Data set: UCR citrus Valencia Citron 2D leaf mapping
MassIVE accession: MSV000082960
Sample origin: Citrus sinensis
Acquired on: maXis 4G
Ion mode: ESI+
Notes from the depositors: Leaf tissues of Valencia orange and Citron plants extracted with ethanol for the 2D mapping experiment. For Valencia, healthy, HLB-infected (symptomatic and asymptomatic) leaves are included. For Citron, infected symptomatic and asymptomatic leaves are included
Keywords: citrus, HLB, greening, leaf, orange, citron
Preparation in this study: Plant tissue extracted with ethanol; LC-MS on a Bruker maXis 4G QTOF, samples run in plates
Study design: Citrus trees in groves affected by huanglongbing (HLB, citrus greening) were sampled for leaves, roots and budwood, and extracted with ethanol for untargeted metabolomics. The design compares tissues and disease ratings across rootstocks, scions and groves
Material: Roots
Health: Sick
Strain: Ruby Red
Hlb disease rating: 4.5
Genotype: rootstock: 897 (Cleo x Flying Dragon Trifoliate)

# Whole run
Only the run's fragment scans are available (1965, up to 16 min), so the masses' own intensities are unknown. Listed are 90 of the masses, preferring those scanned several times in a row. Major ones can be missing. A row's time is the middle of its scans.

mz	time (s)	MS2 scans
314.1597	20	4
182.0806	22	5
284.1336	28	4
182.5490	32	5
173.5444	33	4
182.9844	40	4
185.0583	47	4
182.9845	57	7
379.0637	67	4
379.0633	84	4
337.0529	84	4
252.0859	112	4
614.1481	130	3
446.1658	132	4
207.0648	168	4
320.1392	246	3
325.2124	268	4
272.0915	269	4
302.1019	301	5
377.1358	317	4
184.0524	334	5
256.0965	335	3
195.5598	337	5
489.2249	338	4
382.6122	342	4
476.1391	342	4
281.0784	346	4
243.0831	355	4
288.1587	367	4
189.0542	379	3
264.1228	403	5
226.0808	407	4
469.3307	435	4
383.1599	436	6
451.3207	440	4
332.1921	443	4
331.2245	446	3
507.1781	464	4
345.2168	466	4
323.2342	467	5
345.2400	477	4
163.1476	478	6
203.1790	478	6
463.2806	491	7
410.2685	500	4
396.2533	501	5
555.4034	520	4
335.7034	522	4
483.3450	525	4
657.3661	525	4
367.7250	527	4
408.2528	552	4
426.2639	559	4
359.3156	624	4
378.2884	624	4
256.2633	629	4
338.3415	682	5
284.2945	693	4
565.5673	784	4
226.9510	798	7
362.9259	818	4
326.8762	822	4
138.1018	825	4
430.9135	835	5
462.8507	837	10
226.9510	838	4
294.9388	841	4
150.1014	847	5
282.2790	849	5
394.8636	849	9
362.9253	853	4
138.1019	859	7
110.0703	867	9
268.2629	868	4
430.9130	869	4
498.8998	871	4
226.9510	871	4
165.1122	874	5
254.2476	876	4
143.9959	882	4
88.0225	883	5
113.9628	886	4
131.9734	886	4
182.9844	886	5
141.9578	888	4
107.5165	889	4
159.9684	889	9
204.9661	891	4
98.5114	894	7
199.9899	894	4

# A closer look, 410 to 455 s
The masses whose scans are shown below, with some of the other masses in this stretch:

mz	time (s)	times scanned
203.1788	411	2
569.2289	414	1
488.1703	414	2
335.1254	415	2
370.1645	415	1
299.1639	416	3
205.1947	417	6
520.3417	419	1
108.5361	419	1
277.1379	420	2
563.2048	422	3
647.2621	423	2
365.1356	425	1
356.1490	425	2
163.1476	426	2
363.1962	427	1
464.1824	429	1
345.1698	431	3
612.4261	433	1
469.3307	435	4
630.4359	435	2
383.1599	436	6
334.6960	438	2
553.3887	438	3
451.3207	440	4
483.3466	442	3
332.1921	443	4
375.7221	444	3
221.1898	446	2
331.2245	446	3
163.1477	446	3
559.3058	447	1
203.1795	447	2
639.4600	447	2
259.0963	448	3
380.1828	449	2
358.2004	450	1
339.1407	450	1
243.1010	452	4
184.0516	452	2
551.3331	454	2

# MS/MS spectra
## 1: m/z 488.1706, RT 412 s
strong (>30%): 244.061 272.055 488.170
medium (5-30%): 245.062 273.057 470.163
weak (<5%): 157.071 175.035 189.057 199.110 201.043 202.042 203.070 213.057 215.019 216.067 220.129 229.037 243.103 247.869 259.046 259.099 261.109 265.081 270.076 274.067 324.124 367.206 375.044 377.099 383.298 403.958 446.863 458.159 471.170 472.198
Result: Neutral losses: H2O to 470.163. Tentative formulas, best first: C23H31NNaO7S+, score 0.24.

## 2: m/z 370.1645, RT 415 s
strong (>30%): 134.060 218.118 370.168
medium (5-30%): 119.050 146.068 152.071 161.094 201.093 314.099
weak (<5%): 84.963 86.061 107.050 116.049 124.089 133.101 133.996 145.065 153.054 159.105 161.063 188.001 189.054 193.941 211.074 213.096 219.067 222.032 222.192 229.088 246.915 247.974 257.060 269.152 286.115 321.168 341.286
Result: The ion is C21H24NO5+.
Assigned peaks: 86.061 C4H8NO+; 107.050 C7H7O+; 116.049 C8H6N+; 119.050 C8H7O+; 133.101 C10H13+; 134.060 C8H8NO+; 145.065 C10H9O+; 152.071 C8H10NO2+; 153.054 C8H9O3+; 201.093 C13H13O2+; 218.118 C13H16NO2+; 314.099 C17H16NO5+ (C4H8 lost); 370.168 C21H24NO5+ precursor

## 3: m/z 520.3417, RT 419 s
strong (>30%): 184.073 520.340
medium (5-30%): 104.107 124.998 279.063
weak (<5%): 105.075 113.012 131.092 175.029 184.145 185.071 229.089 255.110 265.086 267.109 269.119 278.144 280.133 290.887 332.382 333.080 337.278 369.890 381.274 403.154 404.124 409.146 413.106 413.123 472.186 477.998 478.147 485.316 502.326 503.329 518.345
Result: [M+H]+ of LPC 18:2, C26H50NO7P (rule-based lipid annotation).
Assigned peaks: 104.107 C5H14NO+; 124.998 C2H6O4P+; 184.073 C5H15NO4P+; 502.326 C26H49NO6P+ (H2O lost); 520.340 C26H51NO7P+ precursor

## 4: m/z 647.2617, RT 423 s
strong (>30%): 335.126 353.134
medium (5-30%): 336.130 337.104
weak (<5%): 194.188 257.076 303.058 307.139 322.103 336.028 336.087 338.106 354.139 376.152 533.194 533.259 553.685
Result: The ion is C38H40NaO8+.

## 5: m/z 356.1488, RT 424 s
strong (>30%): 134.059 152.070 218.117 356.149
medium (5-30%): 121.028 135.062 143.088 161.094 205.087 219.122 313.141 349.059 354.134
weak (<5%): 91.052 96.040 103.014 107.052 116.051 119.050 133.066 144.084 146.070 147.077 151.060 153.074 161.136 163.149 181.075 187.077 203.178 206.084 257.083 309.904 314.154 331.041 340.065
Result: Ion C20H22NO5+, likely [M+H]+ of C20H21NO5; structure open.
Assigned peaks: 121.028 C7H5O2+; 134.059 C8H8NO+; 152.070 C8H10NO2+; 205.087 C12H13O3+; 218.117 C13H16NO2+; 313.141 C19H21O4+ (HNCO lost); 356.149 C20H22NO5+ precursor

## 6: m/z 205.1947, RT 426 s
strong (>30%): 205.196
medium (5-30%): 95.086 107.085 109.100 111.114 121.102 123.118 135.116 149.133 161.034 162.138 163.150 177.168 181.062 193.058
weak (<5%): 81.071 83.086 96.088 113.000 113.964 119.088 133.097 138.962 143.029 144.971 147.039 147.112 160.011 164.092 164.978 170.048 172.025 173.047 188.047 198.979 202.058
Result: The ion is C15H25+.
Structure candidates for C15H24 [M+H]+, most likely first: Caryophyllene, C=C1CCC=C(C)CCC2C1CC2(C)C (7%); alpha-Farnesene, C=CC(C)=CCC=C(C)CCC=C(C)C (4%); Valencene, C=C(C)C1CCC2=CCCC(C)C2(C)C1 (3%); not listed (86%)
Assigned peaks: 81.071 C6H9+; 83.086 C6H11+; 95.086 C7H11+; 107.085 C8H11+ (C7H14 lost); 109.100 C8H13+ (C7H12 lost); 121.102 C9H13+ (C6H12 lost); 123.118 C9H15+ (C6H10 lost); 135.116 C10H15+ (C5H10 lost); 149.133 C11H17+ (C4H8 lost); 205.196 C15H25+ precursor

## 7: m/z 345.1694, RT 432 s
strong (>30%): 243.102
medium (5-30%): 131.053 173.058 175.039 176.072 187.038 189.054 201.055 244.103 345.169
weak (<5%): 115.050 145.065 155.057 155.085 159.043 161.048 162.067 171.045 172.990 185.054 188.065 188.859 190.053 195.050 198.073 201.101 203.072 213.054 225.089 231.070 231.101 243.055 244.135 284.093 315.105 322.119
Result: Ion C20H25O5+, likely [M+H]+ of C20H24O5; structure open.
Structure candidates for C20H24O5 [M+H]+, most likely first: C=C(C)C(COC(=O)CC(C)C)c1c(OC)ccc2ccc(=O)oc12 (7%); COc1ccc2ccc(=O)oc2c1CC=C(C)COC(=O)CC(C)C (5%); not listed (88%)
Assigned peaks: 173.058 C11H9O2+; 175.039 C10H7O3+; 187.038 C11H7O3+; 189.054 C11H9O3+; 201.055 C12H9O3+; 243.102 C15H15O3+; 345.169 C20H25O5+ precursor

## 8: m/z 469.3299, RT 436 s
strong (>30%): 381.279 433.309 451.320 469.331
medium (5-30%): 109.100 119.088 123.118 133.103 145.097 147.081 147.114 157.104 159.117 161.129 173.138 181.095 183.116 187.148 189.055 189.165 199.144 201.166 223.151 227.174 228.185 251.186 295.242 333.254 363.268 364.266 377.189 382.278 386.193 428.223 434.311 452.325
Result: The ion is C30H45O4+.
Assigned peaks: 109.100 C8H13+; 123.118 C9H15+; 147.081 C10H11O+; 159.117 C12H15+; 183.116 C14H15+; 187.148 C14H19+; 189.055 C11H9O3+; 189.165 C14H21+; 295.242 C22H31+; 333.254 C25H33+; 363.268 C26H35O+; 381.279 C26H37O2+ (C4H8O2 lost); 433.309 C30H41O2+ (2 H2O lost); 451.320 C30H43O3+ (H2O lost); 469.331 C30H45O4+ precursor

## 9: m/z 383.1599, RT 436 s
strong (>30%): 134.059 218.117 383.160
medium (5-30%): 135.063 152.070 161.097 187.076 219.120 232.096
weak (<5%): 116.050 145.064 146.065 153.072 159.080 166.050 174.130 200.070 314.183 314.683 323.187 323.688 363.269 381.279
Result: Ion C21H23N2O5+, likely [M+H]+ of C21H22N2O5; structure open.
Assigned peaks: 134.059 C8H8NO+; 145.064 C10H9O+; 152.070 C8H10NO2+; 161.097 C11H13O+; 166.050 C8H8NO3+; 187.076 C12H11O2+; 218.117 C13H16NO2+; 232.096 C13H14NO3+; 383.160 C21H23N2O5+ precursor

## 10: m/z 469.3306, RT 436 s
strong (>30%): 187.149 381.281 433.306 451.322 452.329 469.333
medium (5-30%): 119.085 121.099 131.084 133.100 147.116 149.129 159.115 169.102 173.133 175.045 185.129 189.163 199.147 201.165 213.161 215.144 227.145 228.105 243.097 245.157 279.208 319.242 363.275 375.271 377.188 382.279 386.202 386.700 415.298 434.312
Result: The ion is C30H45O4+.
Assigned peaks: 119.085 C9H11+; 131.084 C10H11+; 133.100 C10H13+; 147.116 C11H15+; 159.115 C12H15+; 169.102 C13H13+; 173.133 C13H17+; 187.149 C14H19+; 189.163 C14H21+; 199.147 C15H19+; 201.165 C15H21+; 215.144 C15H19O+; 319.242 C24H31+; 375.271 C27H35O+; 381.281 C26H37O2+ (C4H8O2 lost); 415.298 C30H39O+ (3 H2O lost); 433.306 C30H41O2+ (2 H2O lost); 451.322 C30H43O3+ (H2O lost); 469.333 C30H45O4+ precursor

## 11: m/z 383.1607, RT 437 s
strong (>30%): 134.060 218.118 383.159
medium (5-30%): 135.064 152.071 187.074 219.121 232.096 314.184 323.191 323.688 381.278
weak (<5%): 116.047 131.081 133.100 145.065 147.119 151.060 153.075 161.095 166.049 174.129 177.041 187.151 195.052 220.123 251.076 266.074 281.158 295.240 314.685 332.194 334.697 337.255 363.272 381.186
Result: Ion C21H23N2O5+, likely [M+H]+ of C21H22N2O5; structure open.
Assigned peaks: 134.060 C8H8NO+; 145.065 C10H9O+; 152.071 C8H10NO2+; 187.074 C12H11O2+; 218.118 C13H16NO2+; 232.096 C13H14NO3+; 383.159 C21H23N2O5+ precursor

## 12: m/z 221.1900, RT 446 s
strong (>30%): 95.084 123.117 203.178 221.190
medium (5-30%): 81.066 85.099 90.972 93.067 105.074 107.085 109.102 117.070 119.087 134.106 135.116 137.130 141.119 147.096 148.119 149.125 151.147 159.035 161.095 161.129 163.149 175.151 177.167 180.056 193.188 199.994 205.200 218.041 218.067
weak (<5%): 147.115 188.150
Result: The ion is C15H25O+.
Assigned peaks: 95.084 C7H11+; 107.085 C8H11+; 109.102 C8H13+; 117.070 C9H9+; 123.117 C9H15+ (C6H10O lost); 135.116 C10H15+ (C5H10O lost); 147.115 C11H15+ (C4H10O lost); 151.147 C11H19+ (C4H6O lost); 163.149 C12H19+ (C3H6O lost); 203.178 C15H23+ (H2O lost); 221.190 C15H25O+ precursor

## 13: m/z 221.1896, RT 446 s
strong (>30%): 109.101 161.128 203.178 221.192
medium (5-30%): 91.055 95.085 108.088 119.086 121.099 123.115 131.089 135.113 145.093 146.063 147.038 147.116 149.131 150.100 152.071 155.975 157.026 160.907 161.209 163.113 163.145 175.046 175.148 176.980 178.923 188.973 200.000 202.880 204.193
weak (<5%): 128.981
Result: The ion is C15H25O+.
Assigned peaks: 91.055 C7H7+; 95.085 C7H11+; 109.101 C8H13+; 119.086 C9H11+; 123.115 C9H15+ (C6H10O lost); 147.116 C11H15+ (C4H10O lost); 149.131 C11H17+ (C4H8O lost); 163.113 C11H15O+ (C4H10 lost); 175.148 C13H19+ (C2H6O lost); 203.178 C15H23+ (H2O lost); 221.192 C15H25O+ precursor

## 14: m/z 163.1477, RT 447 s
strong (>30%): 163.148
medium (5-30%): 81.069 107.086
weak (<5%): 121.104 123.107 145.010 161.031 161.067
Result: The ion is C12H19+.
Assigned peaks: 81.069 C6H9+ (C6H10 lost); 107.086 C8H11+ (C4H8 lost); 163.148 C12H19+ precursor

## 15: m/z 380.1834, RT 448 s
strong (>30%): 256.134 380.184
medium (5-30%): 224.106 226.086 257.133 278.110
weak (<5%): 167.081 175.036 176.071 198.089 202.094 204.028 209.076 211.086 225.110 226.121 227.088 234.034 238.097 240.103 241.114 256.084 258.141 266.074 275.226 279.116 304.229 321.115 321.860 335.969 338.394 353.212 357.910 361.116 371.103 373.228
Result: Ion C21H27NNaO4+, likely [M+Na]+ of C21H27NO4; structure open.
Assigned peaks: 176.071 C10H10NO2+; 226.086 C14H12NO2+; 256.134 C16H18NO2+; 257.133 C20H17+; 380.184 C21H27NNaO4+ precursor

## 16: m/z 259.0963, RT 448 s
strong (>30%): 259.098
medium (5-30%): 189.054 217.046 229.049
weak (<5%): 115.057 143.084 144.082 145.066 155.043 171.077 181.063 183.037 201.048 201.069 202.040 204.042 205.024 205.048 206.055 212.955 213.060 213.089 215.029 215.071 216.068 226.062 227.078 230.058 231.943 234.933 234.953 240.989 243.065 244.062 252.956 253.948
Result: The ion is C15H15O4+.
Structure candidates for C15H14O4 [M+H]+, most likely first: Alloxanthoxyletin, COc1cc2oc(=O)ccc2c2c1C=CC(C)(C)O2 (9%); 4-methoxy-8,8-dimethylpyrano[2,3-f]chromen-2-one, COc1cc(=O)oc2c3c(ccc12)OC(C)(C)C=C3 (9%); 5-Methoxyseselin, COc1cc2c(c3oc(=O)ccc13)C=CC(C)(C)O2 (7%); Xanthoxyletin, COc1c2c(cc3oc(=O)ccc13)OC(C)(C)C=C2 (4%); not listed (71%)
Assigned peaks: 143.084 C11H11+; 181.063 C13H9O+ (C2H6O3 lost); 189.054 C11H9O3+ (C4H6O lost); 205.048 C11H9O4+ (C4H6 lost); 215.071 C13H11O3+ (C2H4O lost); 229.049 C13H9O4+ (C2H6 lost); 243.065 C14H11O4+ (CH4 lost); 259.098 C15H15O4+ precursor

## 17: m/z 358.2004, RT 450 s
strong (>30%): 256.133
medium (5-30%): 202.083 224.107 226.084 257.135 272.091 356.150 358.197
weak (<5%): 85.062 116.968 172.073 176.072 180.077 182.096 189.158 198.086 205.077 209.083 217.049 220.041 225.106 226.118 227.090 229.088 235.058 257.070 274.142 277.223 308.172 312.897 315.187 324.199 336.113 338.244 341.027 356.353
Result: Comes out with scan 15, and the two masses fit one molecule, C21H27NO4, as [M+Na]+ there and [M+H]+ here. That would make the ion C21H28NO4+.
Assigned peaks: 224.107 C15H14NO+; 226.084 C14H12NO2+; 256.133 C16H18NO2+; 272.091 C15H14NO4+ (C6H14 lost)

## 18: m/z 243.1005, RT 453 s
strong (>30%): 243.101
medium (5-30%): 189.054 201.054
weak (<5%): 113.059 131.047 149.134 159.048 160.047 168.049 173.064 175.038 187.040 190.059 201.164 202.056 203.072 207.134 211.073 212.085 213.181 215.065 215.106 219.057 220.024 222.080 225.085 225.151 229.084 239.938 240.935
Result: The ion is C15H15O3+.
Assigned peaks: 175.038 C10H7O3+ (C5H8 lost); 187.040 C11H7O3+ (C4H8 lost); 189.054 C11H9O3+ (C4H6 lost); 201.054 C12H9O3+ (C3H6 lost); 211.073 C14H11O2+ (CH4O lost); 215.106 C14H15O2+ (CO lost); 229.084 C14H13O3+ (CH2 lost); 243.101 C15H15O3+ precursor

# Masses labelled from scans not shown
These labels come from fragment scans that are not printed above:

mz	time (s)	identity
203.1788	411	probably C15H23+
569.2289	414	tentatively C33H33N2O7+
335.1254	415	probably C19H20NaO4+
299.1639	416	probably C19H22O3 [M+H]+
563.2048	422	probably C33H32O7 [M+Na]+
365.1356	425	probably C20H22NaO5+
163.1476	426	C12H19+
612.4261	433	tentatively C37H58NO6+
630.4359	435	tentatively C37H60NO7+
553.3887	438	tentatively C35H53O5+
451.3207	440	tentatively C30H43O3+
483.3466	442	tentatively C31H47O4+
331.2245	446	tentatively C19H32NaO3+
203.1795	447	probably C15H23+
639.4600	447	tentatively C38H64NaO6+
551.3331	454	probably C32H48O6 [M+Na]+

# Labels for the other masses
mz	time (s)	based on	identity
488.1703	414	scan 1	not assigned
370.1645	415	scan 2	C21H24NO5+
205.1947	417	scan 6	C15H25+
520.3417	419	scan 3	LPC 18:2, C26H50NO7P [M+H]+
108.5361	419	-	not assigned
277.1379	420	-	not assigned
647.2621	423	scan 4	C38H40NaO8+
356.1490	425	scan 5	probably C20H21NO5 [M+H]+
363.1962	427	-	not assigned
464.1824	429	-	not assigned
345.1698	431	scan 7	probably C20H24O5 [M+H]+
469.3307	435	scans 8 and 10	C30H45O4+
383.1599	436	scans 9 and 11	probably C21H22N2O5 [M+H]+
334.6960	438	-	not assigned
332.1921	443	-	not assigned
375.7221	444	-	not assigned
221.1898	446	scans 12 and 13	C15H25O+
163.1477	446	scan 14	C12H19+
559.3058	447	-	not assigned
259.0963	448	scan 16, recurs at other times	C15H15O4+ (perhaps background, or a peak's tail)
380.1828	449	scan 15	probably C21H27NO4 [M+Na]+
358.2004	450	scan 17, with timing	probably [M+H]+ of the molecule that gives 380.1828 (C21H27NO4)
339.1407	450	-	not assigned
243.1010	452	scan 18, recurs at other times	C15H15O3+ (perhaps background, or a peak's tail)
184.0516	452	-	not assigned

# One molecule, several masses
- At 449 s, 2 masses probably come from one molecule, C21H27NO4: 380.1828 [M+Na]+ and 358.2004 [M+H]+.